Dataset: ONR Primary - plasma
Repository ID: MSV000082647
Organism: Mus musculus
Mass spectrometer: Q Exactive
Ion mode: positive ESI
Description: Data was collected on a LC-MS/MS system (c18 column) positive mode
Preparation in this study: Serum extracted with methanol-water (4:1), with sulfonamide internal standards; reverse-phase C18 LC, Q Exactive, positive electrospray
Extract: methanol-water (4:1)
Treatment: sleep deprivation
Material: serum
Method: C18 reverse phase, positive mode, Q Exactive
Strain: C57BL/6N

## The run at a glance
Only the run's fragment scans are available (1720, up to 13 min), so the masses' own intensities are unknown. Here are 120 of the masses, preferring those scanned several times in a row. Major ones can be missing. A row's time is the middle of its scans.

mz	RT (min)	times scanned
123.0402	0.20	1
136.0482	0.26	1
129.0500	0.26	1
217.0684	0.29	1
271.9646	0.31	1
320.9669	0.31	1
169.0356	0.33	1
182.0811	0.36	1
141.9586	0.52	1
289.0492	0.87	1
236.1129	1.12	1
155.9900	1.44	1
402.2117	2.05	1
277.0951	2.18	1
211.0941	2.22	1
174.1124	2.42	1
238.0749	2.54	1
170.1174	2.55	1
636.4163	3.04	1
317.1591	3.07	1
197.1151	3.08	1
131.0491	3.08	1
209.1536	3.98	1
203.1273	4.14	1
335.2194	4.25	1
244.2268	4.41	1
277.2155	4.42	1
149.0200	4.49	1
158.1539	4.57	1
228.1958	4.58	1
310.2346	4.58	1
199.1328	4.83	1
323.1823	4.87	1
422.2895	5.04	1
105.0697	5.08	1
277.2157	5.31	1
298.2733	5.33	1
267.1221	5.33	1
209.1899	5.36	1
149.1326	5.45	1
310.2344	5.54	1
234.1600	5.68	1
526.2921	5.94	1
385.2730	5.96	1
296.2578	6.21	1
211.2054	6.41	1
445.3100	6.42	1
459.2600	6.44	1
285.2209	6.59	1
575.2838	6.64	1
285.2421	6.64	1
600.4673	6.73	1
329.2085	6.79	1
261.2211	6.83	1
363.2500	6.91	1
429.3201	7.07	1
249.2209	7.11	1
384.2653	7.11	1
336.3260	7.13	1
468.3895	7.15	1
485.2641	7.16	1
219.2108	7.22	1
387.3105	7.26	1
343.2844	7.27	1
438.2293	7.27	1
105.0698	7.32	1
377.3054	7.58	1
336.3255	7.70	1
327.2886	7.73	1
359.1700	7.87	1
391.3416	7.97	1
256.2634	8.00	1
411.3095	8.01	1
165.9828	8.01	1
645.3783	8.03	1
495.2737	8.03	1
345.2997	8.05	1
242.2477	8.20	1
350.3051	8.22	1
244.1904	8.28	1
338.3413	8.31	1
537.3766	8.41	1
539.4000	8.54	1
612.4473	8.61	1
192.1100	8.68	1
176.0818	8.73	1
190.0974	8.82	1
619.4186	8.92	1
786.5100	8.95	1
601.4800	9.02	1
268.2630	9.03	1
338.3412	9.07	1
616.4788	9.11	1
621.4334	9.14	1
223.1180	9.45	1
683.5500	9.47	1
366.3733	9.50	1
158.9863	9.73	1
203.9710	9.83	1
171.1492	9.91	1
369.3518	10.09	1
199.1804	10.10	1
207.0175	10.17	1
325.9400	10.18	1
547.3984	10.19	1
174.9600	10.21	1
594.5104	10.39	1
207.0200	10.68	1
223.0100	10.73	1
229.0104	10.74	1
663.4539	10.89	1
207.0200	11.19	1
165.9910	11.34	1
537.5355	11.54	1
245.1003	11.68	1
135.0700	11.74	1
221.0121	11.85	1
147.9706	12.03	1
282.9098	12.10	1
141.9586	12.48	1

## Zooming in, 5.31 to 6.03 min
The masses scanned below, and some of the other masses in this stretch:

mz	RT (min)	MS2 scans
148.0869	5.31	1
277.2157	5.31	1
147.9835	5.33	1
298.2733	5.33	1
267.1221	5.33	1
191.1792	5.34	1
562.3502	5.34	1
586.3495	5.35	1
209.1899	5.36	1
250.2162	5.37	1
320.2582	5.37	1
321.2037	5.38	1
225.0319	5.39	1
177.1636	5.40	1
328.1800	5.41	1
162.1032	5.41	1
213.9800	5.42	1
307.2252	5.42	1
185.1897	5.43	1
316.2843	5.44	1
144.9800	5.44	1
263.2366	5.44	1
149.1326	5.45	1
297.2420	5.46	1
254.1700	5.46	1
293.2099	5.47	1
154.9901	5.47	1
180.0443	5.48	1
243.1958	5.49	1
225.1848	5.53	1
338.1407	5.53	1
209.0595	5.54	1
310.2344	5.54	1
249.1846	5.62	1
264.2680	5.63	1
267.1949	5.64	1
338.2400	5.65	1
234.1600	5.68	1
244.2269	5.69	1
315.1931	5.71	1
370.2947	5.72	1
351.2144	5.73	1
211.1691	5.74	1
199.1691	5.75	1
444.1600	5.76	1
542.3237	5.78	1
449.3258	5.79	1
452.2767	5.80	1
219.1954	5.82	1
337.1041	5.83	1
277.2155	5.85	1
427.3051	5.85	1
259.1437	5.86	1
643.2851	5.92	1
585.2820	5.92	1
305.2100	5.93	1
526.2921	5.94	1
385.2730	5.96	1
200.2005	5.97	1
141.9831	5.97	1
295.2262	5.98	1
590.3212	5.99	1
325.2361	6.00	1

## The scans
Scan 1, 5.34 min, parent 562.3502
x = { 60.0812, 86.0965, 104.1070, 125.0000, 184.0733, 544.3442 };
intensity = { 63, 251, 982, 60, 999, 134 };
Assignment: Probably PC 20:2, C28H52NO8P, as [M+H]+. (p = 0.83).
Fragment ions: 184.0733 C5H15NO4P+; 125.0000 C2H6O4P+; 104.1070 C5H14NO+; 86.0965 C5H12N+; 60.0812 C3H10N+

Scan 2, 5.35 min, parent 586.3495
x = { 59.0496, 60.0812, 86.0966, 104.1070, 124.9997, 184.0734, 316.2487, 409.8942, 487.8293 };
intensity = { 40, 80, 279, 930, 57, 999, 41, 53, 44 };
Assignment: [M+H]+ of PC 22:4, C30H52NO8P. (p = 0.95).
Fragment ions: 316.2487 C17H34NO4+; 184.0734 C5H15NO4P+; 124.9997 C2H6O4P+; 104.1070 C5H14NO+; 86.0966 C5H12N+; 60.0812 C3H10N+; 59.0496 C3H7O+

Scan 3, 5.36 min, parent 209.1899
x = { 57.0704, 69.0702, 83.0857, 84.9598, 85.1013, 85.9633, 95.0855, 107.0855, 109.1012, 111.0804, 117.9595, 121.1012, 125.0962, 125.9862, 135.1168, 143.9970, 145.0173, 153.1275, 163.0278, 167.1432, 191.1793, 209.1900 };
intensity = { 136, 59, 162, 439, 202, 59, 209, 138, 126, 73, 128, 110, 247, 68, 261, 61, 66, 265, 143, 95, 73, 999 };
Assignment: Composition C14H25O+; not identified further. (p = 0.97).
Fragment ions: 209.1900 C14H25O+ (precursor); 191.1793 C14H23+; 167.1432 C11H19O+; 153.1275 C10H17O+; 135.1168 C10H15+; 125.0962 C8H13O+; 121.1012 C9H13+; 111.0804 C7H11O+; 109.1012 C8H13+; 107.0855 C8H11+; 95.0855 C7H11+; 85.1013 C6H13+; 83.0857 C6H11+; 69.0702 C5H9+; 57.0704 C4H9+

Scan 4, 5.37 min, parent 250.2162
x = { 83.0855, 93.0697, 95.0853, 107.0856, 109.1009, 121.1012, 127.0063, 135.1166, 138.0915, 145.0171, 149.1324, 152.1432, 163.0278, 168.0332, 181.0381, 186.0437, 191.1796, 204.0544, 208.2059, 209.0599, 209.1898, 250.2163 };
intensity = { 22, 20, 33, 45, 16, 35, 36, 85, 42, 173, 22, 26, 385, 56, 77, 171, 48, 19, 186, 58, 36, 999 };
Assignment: Composition C16H28NO+; not identified further. This ion alone may not settle the call.

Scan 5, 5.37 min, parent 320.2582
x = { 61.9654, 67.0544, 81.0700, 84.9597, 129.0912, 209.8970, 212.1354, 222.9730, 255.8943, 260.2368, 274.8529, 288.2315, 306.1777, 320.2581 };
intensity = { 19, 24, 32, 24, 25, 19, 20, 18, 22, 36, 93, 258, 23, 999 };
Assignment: Composition C20H34NO2+; not identified further. (p = 0.98).
Candidates for C20H33NO2 [M+H]+, with the chance of each: 13% COC1CC2C3CCC4N(C)C(=O)CCC4(C)C3CCC2(C)C1; 7% methyl 4-(dodecylamino)benzoate, CCCCCCCCCCCCNc1ccc(C(=O)OC)cc1; 4% CON=C1CCC2(C)C(CCC3C4CCC(O)C4(C)CCC32)C1; 76% something else
Fragment ions: 320.2581 C20H34NO2+ (precursor); 288.2315 C19H30NO+; 260.2368 C18H30N+; 129.0912 C7H13O2+; 81.0700 C6H9+; 67.0544 C5H7+

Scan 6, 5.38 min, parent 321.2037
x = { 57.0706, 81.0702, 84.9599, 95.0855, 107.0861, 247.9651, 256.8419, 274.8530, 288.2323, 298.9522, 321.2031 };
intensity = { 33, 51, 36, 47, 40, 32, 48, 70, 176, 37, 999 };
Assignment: Tentative composition C17H30NaO4+. This ion alone may not settle the call.

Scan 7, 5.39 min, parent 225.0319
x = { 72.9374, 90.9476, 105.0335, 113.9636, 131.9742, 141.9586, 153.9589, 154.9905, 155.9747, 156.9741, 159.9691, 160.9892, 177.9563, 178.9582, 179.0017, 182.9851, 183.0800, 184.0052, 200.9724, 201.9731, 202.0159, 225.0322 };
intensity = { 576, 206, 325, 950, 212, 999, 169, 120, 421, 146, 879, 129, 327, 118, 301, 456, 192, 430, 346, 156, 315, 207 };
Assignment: Likely inorganic or metal-containing ion. (p = 0.65)

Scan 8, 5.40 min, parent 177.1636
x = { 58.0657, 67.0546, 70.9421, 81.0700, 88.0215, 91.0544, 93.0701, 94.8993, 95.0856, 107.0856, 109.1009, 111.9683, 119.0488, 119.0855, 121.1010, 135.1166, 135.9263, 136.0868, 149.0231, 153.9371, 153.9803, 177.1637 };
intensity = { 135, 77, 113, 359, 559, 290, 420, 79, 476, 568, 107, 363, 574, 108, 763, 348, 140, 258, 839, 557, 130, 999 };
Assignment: Tentative composition C13H21+.

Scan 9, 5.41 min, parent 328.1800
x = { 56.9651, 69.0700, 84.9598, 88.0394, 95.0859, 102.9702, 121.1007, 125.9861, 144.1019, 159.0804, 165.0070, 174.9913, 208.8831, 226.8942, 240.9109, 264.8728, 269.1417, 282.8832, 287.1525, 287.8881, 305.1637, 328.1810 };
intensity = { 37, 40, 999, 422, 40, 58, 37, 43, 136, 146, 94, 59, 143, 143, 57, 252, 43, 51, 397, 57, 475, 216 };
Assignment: Low-mass fragments fit 144.1019 C7H14NO2+, 88.0394 C3H6NO2+. No formula scored well. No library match.

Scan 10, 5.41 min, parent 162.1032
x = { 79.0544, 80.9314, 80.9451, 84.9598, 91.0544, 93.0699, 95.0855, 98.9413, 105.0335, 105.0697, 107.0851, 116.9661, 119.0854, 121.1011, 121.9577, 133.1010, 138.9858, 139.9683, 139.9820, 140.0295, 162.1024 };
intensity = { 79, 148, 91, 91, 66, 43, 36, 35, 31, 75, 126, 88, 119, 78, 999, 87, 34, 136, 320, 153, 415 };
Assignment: Low-mass fragments fit 133.1010 C10H13+, 121.1011 C9H13+, 119.0854 C9H11+, 107.0851 C8H11+, 105.0697 C8H9+, 91.0544 C7H7+, 79.0544 C6H7+. No formula scored well. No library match.

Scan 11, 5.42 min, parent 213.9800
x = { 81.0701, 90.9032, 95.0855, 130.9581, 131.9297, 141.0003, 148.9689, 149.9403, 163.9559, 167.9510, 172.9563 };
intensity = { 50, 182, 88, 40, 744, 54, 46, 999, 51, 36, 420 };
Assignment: Likely inorganic or metal-containing ion. (p = 0.80)

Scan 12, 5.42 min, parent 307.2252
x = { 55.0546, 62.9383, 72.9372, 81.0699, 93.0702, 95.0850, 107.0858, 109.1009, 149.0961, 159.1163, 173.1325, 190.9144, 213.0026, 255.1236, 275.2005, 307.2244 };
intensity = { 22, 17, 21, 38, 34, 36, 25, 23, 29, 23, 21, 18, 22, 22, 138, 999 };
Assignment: Low-mass fragments fit 173.1325 C13H17+, 159.1163 C12H15+, 149.0961 C10H13O+, 109.1009 C8H13+, 107.0858 C8H11+, 95.0850 C7H11+, 93.0702 C7H9+, 81.0699 C6H9+, 55.0546 C4H7+. No formula scored well. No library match.

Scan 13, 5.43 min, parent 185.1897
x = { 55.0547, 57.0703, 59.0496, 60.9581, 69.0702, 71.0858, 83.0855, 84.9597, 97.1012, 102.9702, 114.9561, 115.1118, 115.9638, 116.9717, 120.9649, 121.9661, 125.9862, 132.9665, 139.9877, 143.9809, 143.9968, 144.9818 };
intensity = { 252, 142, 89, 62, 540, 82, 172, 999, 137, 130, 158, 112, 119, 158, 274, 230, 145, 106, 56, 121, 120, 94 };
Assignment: Tentative composition C12H25O+. Much of the strong signal is not assigned to this ion.

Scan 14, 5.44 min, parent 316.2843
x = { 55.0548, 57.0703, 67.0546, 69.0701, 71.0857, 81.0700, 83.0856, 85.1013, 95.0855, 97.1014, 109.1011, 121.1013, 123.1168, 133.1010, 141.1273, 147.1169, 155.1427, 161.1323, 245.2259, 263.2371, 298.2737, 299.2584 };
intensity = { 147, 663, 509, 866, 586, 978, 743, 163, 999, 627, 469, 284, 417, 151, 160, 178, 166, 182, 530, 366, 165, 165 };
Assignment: Composition C18H38NO3+; not identified further. (p = 1.00).
Fragment ions: 299.2584 C18H35O3+; 298.2737 C18H36NO2+; 263.2371 C18H31O+; 245.2259 C18H29+; 161.1323 C12H17+; 155.1427 C10H19O+; 147.1169 C11H15+; 141.1273 C9H17O+; 133.1010 C10H13+; 123.1168 C9H15+; 121.1013 C9H13+; 109.1011 C8H13+; 97.1014 C7H13+; 95.0855 C7H11+; 85.1013 C6H13+; 83.0856 C6H11+; 81.0700 C6H9+; 71.0857 C5H11+; 69.0701 C5H9+; 67.0546 C5H7+; 57.0703 C4H9+; 55.0548 C4H7+

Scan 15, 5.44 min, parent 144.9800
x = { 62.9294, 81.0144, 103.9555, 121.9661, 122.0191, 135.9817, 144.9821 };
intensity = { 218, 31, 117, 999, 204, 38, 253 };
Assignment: Likely inorganic or metal-containing ion. (p = 0.80)

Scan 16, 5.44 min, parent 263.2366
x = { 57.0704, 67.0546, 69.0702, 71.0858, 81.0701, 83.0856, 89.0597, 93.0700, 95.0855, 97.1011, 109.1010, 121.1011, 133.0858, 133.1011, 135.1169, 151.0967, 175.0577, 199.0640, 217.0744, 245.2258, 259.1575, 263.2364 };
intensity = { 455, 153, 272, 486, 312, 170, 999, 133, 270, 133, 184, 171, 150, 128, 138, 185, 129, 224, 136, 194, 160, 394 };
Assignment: Composition C18H31O+; not identified further. (p = 1.00).
Fragment ions: 263.2364 C18H31O+ (precursor); 245.2258 C18H29+; 135.1169 C10H15+; 133.1011 C10H13+; 121.1011 C9H13+; 109.1010 C8H13+; 97.1011 C7H13+; 95.0855 C7H11+; 93.0700 C7H9+; 83.0856 C6H11+; 81.0701 C6H9+; 71.0858 C5H11+; 69.0702 C5H9+; 67.0546 C5H7+; 57.0704 C4H9+

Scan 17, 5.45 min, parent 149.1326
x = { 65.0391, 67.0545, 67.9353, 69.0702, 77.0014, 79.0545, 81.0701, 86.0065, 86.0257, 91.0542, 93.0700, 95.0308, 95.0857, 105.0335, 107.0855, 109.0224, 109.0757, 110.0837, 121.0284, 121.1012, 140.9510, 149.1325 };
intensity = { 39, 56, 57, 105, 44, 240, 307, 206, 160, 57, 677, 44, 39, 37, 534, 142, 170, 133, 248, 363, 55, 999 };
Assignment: Composition C11H17+; not identified further. (p = 1.00).
Fragment ions: 149.1325 C11H17+ (precursor); 121.1012 C9H13+; 107.0855 C8H11+; 95.0857 C7H11+; 93.0700 C7H9+; 91.0542 C7H7+; 81.0701 C6H9+; 79.0545 C6H7+; 69.0702 C5H9+; 67.0545 C5H7+; 65.0391 C5H5+

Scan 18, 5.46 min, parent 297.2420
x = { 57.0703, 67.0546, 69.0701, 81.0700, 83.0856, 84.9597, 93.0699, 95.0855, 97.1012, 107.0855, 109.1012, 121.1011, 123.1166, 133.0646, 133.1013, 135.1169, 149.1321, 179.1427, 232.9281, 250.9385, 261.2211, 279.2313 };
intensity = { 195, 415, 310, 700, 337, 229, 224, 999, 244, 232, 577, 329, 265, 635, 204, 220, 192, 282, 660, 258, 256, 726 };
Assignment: Composition C18H33O3+; not identified further. (p = 1.00).
Fragment ions: 279.2313 C18H31O2+; 261.2211 C18H29O+; 179.1427 C12H19O+; 149.1321 C11H17+; 135.1169 C10H15+; 133.1013 C10H13+; 133.0646 C9H9O+; 123.1166 C9H15+; 121.1011 C9H13+; 109.1012 C8H13+; 107.0855 C8H11+; 97.1012 C7H13+; 95.0855 C7H11+; 93.0699 C7H9+; 83.0856 C6H11+; 81.0700 C6H9+; 69.0701 C5H9+; 67.0546 C5H7+; 57.0703 C4H9+

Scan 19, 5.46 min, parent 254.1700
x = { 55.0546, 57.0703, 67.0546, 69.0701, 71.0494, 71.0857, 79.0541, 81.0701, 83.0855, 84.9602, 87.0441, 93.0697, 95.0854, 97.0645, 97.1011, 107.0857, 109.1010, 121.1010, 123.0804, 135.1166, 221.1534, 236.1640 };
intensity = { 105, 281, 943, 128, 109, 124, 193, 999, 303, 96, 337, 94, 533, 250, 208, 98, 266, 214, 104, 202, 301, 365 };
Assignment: Low-mass fragments fit 135.1166 C10H15+, 121.1010 C9H13+, 109.1010 C8H13+, 107.0857 C8H11+, 97.1011 C7H13+, 95.0854 C7H11+, 93.0697 C7H9+, 83.0855 C6H11+, 81.0701 C6H9+, 79.0541 C6H7+, 71.0857 C5H11+, 69.0701 C5H9+, 67.0546 C5H7+, 57.0703 C4H9+, 55.0546 C4H7+. No formula scored well. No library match.

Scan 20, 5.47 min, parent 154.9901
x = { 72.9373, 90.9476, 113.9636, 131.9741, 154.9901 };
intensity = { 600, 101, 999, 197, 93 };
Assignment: Likely inorganic or metal-containing ion. (p = 0.80)

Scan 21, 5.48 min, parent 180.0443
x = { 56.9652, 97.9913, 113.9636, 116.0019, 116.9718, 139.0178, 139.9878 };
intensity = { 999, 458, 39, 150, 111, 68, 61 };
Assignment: Reads as calcium adduct ion (CaC6H10N3O+). (p = 0.94)

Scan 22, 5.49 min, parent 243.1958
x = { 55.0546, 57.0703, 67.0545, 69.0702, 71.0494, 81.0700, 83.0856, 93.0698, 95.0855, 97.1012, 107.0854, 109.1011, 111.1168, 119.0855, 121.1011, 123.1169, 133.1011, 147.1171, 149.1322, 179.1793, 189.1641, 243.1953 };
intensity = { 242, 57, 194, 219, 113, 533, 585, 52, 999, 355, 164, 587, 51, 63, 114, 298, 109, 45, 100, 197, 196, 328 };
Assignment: Likely formula C14H26O3 ([M+H]+, ion C14H27O3+). (p = 0.92). Class: Fatty Acyls.
Candidates for C14H26O3 [M+H]+, with the chance of each: 12% 13-keto myristic acid, CC(=O)CCCCCCCCCCCC(=O)O; 88% something else
Fragment ions: 243.1953 C14H27O3+ (precursor); 189.1641 C14H21+; 179.1793 C13H23+; 149.1322 C11H17+; 147.1171 C11H15+; 133.1011 C10H13+; 123.1169 C9H15+; 121.1011 C9H13+; 119.0855 C9H11+; 111.1168 C8H15+; 109.1011 C8H13+; 107.0854 C8H11+; 97.1012 C7H13+; 95.0855 C7H11+; 93.0698 C7H9+; 83.0856 C6H11+; 81.0700 C6H9+; 71.0494 C4H7O+; 69.0702 C5H9+; 67.0545 C5H7+; 57.0703 C4H9+; 55.0546 C4H7+

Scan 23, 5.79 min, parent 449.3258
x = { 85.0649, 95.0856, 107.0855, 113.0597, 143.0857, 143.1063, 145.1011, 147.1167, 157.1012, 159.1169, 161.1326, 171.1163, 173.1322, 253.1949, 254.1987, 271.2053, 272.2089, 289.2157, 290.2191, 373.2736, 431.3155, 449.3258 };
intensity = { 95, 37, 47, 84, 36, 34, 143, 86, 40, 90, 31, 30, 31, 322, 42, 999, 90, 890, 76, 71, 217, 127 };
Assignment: Composition C27H45O5+; not identified further. (p = 1.00). Class: Steroids and steroid derivatives.
Fragment ions: 449.3258 C27H45O5+ (precursor); 431.3155 C27H43O4+; 373.2736 C24H37O3+; 289.2157 C19H29O2+; 271.2053 C19H27O+; 159.1169 C12H15+; 147.1167 C11H15+; 145.1011 C11H13+; 113.0597 C6H9O2+; 107.0855 C8H11+; 85.0649 C5H9O+

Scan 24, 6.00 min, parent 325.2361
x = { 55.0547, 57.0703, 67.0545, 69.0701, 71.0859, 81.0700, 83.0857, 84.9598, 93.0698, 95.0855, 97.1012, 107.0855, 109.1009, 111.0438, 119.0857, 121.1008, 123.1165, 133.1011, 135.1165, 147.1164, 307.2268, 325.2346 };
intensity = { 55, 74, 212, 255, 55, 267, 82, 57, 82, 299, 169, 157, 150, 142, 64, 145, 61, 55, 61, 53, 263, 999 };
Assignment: Level 3: related to FA 18:2;O, with +CO (+27.9949 Da). Formula C19H32O4, [M+H]+. The formula is firmer than the structure.
Fragment ions: 325.2346 C19H33O4+ (precursor); 307.2268 C19H31O3+; 147.1164 C11H15+; 135.1165 C10H15+; 133.1011 C10H13+; 123.1165 C9H15+; 121.1008 C9H13+; 119.0857 C9H11+; 111.0438 C6H7O2+; 109.1009 C8H13+; 107.0855 C8H11+; 97.1012 C7H13+; 95.0855 C7H11+; 93.0698 C7H9+; 83.0857 C6H11+; 81.0700 C6H9+; 71.0859 C5H11+; 69.0701 C5H9+; 67.0545 C5H7+; 57.0703 C4H9+; 55.0547 C4H7+

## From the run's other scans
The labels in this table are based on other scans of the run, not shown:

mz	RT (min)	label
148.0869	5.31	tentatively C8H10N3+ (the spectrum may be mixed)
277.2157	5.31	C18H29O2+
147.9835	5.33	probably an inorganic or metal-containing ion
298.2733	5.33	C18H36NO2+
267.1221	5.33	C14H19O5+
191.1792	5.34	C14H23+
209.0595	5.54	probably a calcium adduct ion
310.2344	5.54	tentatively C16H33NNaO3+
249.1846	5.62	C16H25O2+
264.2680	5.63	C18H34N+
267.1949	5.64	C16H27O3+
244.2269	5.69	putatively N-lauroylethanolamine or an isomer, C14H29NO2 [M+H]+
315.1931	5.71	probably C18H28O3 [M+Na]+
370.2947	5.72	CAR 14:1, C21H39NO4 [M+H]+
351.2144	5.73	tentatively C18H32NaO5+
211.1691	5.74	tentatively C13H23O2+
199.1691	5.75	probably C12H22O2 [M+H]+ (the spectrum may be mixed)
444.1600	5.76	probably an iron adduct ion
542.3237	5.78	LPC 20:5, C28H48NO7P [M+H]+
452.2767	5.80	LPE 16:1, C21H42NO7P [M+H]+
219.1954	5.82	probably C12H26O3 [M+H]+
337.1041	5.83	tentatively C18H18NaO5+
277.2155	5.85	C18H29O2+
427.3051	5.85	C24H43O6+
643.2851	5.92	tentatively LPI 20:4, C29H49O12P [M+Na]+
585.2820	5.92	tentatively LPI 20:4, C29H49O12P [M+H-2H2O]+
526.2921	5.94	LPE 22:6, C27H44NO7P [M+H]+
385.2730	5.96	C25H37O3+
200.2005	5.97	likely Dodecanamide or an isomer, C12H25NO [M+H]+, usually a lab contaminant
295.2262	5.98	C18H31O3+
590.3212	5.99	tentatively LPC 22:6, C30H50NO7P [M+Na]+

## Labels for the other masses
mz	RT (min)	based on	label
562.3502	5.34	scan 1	likely PC 20:2, C28H52NO8P [M+H]+
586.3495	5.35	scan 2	PC 22:4, C30H52NO8P [M+H]+
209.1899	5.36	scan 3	C14H25O+
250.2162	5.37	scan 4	probably C16H28NO+
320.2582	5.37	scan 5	C20H34NO2+
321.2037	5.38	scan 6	tentatively C17H30NaO4+
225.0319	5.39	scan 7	probably an inorganic or metal-containing ion
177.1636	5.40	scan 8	tentatively C13H21+
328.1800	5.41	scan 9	unassigned
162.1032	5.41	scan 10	unassigned
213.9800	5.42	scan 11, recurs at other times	probably an inorganic or metal-containing ion (perhaps background, or a peak's tail)
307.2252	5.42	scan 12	unassigned
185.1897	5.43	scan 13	tentatively C12H25O+ (the spectrum may be mixed)
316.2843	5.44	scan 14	C18H38NO3+
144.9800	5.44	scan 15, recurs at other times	probably an inorganic or metal-containing ion (perhaps background, or a peak's tail)
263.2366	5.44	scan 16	C18H31O+
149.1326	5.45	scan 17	C11H17+
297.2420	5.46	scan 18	C18H33O3+
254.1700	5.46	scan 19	unassigned
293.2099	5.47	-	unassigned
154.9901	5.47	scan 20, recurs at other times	probably an inorganic or metal-containing ion (perhaps background, or a peak's tail)
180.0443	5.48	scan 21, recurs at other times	probably a calcium adduct ion (perhaps background, or a peak's tail)
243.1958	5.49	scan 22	probably C14H26O3 [M+H]+
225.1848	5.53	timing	probably [M+H-H2O]+ of the molecule that gives 243.1958 (C14H26O3)
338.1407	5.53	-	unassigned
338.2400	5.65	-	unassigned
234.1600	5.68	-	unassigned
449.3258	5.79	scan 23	C27H45O5+
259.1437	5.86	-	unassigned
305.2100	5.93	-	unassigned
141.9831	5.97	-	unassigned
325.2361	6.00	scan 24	probably C19H32O4 [M+H]+

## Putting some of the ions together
- At 5.49 min, 2 masses probably come from one molecule, C14H26O3: 243.1958 [M+H]+ and 225.1848 [M+H-H2O]+.